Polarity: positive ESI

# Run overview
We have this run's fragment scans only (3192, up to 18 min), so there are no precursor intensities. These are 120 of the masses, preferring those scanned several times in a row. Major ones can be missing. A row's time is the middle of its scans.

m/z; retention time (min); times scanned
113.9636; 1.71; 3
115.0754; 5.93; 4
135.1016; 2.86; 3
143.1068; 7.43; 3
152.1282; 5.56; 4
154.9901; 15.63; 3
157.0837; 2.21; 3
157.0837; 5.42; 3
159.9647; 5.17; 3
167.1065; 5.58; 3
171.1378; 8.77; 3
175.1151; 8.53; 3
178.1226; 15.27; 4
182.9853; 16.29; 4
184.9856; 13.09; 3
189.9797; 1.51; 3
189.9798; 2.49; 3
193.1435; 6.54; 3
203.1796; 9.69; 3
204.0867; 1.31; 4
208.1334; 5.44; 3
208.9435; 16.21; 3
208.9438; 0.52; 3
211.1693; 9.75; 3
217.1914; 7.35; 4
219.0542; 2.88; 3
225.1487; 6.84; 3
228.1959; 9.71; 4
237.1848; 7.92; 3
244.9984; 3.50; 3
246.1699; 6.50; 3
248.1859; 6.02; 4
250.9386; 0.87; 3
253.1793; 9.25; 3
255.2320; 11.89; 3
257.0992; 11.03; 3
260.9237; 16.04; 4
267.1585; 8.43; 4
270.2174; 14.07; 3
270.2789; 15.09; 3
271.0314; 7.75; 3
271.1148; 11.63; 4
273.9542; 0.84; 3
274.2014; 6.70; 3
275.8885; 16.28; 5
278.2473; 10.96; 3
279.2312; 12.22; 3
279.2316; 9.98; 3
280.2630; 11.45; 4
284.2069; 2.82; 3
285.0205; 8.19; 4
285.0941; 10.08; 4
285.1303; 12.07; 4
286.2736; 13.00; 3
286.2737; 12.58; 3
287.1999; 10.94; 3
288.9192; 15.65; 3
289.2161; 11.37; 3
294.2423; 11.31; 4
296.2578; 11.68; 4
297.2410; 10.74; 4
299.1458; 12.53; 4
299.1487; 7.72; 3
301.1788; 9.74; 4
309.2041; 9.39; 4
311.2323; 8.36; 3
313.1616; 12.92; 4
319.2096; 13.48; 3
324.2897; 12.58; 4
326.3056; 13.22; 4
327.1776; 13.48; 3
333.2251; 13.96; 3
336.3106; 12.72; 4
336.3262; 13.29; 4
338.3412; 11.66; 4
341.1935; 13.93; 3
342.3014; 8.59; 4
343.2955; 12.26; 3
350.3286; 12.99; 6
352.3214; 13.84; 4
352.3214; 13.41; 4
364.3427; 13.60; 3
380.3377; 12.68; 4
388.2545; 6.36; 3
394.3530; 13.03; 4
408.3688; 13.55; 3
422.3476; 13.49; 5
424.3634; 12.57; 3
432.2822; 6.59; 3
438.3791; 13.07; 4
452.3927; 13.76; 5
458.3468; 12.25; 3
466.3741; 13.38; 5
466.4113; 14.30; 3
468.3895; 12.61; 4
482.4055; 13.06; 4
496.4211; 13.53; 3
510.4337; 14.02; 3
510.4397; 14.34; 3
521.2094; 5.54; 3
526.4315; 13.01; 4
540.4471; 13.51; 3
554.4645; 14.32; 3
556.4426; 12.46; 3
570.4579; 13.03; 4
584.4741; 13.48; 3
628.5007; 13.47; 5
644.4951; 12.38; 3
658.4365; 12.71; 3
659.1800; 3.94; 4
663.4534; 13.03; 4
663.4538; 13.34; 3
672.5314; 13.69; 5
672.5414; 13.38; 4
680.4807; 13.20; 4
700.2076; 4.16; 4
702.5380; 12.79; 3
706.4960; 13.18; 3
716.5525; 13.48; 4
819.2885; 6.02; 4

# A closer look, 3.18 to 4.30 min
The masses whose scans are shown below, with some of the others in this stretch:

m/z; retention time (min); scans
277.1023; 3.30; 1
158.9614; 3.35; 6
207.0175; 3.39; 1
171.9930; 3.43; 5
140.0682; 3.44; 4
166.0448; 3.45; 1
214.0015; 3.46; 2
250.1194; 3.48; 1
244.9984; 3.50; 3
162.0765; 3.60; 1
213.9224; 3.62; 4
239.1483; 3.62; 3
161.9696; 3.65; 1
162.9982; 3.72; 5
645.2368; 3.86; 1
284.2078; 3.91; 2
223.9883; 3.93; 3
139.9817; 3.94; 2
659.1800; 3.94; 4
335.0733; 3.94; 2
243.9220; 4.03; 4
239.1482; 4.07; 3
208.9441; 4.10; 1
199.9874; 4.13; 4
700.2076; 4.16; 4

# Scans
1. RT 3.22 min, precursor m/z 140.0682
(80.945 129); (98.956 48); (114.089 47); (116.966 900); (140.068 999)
Reads as inorganic or metal-containing ion.

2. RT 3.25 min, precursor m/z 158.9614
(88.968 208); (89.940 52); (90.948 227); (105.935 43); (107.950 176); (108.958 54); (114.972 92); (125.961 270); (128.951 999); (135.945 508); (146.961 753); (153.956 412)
Reads as salt cluster ion.

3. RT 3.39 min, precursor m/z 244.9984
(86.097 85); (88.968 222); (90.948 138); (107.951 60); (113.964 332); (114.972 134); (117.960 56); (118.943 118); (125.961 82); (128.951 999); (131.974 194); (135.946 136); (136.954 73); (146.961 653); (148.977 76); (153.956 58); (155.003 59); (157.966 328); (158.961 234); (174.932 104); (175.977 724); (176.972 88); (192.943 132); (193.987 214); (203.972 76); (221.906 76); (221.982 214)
Reads as inorganic or metal-containing ion.

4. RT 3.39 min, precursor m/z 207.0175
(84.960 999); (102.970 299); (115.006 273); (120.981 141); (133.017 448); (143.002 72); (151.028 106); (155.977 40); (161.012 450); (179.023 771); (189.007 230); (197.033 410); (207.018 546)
Reads as calcium adduct ion (CaC5H11O6+).

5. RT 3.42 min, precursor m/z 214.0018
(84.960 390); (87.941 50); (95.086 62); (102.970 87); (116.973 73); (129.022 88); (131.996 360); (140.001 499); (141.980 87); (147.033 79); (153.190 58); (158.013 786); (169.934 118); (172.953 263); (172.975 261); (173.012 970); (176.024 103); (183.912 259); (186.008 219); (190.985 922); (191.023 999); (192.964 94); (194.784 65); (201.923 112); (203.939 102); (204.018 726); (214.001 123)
Reads as metal adduct ion.

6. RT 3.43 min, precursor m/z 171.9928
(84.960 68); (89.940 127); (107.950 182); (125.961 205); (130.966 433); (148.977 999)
Reads as inorganic or metal-containing ion.

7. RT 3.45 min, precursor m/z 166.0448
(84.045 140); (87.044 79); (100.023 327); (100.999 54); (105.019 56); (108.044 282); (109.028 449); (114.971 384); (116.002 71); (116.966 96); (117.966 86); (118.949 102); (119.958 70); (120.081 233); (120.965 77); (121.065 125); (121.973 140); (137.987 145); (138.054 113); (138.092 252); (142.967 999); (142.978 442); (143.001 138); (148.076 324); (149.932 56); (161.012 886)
No confident formula. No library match.

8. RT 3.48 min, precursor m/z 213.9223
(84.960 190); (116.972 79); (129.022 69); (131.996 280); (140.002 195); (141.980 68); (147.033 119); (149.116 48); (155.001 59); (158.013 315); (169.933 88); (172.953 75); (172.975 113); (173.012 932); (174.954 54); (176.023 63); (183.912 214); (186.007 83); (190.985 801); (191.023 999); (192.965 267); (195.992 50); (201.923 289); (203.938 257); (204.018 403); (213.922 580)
Reads as inorganic or metal-containing ion.

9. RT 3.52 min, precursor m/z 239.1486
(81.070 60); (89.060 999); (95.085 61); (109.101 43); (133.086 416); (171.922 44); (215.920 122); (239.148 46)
[M+H]+ of C10H22O6, probably pentaethylene glycol, OCCOCCOCCOCCOCCO.
Fragment ions: 239.148 C10H23O6+ (precursor); 133.086 C6H13O3+ (*CCOCCOCCO); 109.101 C8H13+; 95.085 C7H11+; 89.060 C4H9O2+ (*CCOCCO); 81.070 C6H9+
Ranked candidates for C10H22O6 [M+H]+: pentaethylene glycol, OCCOCCOCCOCCOCCO: 0.77; other: 0.23

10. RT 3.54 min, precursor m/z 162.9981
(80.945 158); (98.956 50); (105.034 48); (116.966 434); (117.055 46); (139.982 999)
Reads as inorganic or metal-containing ion.

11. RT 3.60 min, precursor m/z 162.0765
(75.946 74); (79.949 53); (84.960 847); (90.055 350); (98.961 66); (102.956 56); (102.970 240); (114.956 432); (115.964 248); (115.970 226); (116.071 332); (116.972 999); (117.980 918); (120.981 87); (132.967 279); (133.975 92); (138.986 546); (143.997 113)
Mass differences fit CH2O2 to 116.071. Small ions: 116.071 C5H10NO2+, 90.055 C3H8NO2+. No confident formula. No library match.

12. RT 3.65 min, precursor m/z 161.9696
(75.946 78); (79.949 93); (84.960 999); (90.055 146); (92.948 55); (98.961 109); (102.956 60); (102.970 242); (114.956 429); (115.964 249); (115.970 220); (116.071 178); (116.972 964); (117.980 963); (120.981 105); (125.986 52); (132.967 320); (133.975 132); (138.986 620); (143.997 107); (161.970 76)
Reads as inorganic or metal-containing ion.

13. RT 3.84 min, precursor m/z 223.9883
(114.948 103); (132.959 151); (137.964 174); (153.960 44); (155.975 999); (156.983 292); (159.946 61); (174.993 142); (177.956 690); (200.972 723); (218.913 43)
Reads as inorganic or metal-containing ion.

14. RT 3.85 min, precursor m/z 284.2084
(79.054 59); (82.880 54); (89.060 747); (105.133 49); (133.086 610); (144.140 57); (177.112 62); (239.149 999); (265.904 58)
Ion C12H30NO6+, likely [M+NH4]+ of C12H26O6; structure open. Likely class: Organooxygen compounds.
Fragment ions: 239.149 C10H23O6+; 133.086 C6H13O3+; 89.060 C4H9O2+; 79.054 C6H7+
Ranked candidates for C12H26O6 [M+NH4]+: 3,6,9,12,15-Pentaoxaheptadecan-1-ol, CCOCCOCCOCCOCCOCCO: 0.54; other: 0.46

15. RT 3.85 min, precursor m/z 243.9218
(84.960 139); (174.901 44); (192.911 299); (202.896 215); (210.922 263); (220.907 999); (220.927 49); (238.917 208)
Reads as inorganic or metal-containing ion.

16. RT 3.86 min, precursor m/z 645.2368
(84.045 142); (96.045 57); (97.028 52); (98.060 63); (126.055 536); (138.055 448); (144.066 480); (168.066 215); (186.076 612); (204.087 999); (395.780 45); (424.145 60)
Best ion formula, uncertain: C24H41N2O18+. Likely class: Organooxygen compounds.
Fragment ions: 424.145 C16H26NO12+; 204.087 C8H14NO5+; 186.076 C8H12NO4+; 168.066 C8H10NO3+; 144.066 C6H10NO3+; 138.055 C7H8NO2+; 126.055 C6H8NO2+; 98.060 C5H8NO+; 97.028 C5H5O2+; 96.045 C5H6NO+; 84.045 C4H6NO+
Ranked candidates for C24H40N2O18 [M+H]+: CC(=O)NC1C(OC2C(CO)OC(OC3CC(O)(C(=O)O)OC(C(O)CO)C3O)C(NC(C)=O)C2O)OC(CO)C(O)C1O: 0.13; CC(=O)NC1C(O)OC(COC2OC(COC3(C(=O)O)CC(O)C(O)C(C(O)CO)O3)C(O)C(O)C2NC(C)=O)C(O)C1O: 0.06; other: 0.81

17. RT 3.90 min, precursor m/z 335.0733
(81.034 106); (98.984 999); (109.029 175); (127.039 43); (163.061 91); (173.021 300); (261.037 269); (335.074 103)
Ion C9H20O11P+, likely [M+H]+ of C9H19O11P; structure open.
Fragment ions: 335.074 C9H20O11P+ (precursor); 261.037 C6H14O9P+; 173.021 C3H10O6P+; 163.061 C6H11O5+; 127.039 C6H7O3+; 109.029 C6H5O2+; 98.984 H4O4P+; 81.034 C5H5O+
Ranked candidates for C9H19O11P [M+H]+: Glycerylphosphoinositol, O=P(O)(OCC(O)CO)OC1C(O)C(O)C(O)C(O)C1O: 0.39; O=P(O)(OCC(O)CO)OC1OC(CO)C(O)C(O)C1O: 0.04; O=P(O)(OC(CO)CO)OC1C(O)C(O)C(O)C(O)C1O (in silico): 0.03; other: 0.54

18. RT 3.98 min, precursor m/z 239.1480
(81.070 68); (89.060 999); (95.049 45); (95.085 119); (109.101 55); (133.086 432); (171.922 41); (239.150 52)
Ion formula C10H23O6+; adduct and structure open. Likely class: Organooxygen compounds. Possibly formed in the source.
Fragment ions: 239.150 C10H23O6+ (precursor); 133.086 C6H13O3+; 109.101 C8H13+; 95.085 C7H11+; 95.049 C6H7O+; 89.060 C4H9O2+; 81.070 C6H9+

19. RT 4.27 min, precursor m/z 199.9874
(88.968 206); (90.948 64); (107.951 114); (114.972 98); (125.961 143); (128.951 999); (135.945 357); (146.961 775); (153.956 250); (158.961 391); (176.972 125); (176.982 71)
Reads as inorganic or metal-containing ion.

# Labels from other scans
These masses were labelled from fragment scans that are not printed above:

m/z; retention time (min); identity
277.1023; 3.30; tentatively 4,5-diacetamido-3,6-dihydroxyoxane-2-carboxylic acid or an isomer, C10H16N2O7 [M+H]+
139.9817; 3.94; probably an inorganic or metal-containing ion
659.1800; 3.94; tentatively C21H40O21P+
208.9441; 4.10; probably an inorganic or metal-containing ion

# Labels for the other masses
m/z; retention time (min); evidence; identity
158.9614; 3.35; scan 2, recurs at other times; probably a salt cluster ion (perhaps background, or a peak's tail)
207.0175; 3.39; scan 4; probably a calcium adduct ion
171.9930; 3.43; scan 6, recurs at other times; probably an inorganic or metal-containing ion (perhaps background, or a peak's tail)
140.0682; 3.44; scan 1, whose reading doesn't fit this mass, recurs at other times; unassigned (perhaps background, or a peak's tail)
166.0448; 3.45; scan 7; unassigned
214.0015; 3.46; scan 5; probably a metal adduct ion
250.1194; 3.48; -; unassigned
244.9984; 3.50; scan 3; probably an inorganic or metal-containing ion
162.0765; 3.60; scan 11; unassigned
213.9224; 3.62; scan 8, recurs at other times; probably an inorganic or metal-containing ion (perhaps background, or a peak's tail)
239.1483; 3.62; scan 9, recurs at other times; likely pentaethylene glycol, C10H22O6 [M+H]+, usually a lab contaminant (perhaps background, or a peak's tail)
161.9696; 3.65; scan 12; probably an inorganic or metal-containing ion
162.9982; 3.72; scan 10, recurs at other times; probably an inorganic or metal-containing ion (perhaps background, or a peak's tail)
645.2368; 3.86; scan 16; tentatively C24H41N2O18+
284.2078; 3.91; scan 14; probably C12H26O6 [M+NH4]+
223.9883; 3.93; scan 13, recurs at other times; probably an inorganic or metal-containing ion (perhaps background, or a peak's tail)
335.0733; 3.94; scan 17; probably C9H19O11P [M+H]+
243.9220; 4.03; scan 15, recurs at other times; probably an inorganic or metal-containing ion (perhaps background, or a peak's tail)
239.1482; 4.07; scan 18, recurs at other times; C10H23O6+ (perhaps background, or a peak's tail)
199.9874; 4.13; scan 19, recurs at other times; probably an inorganic or metal-containing ion (perhaps background, or a peak's tail)
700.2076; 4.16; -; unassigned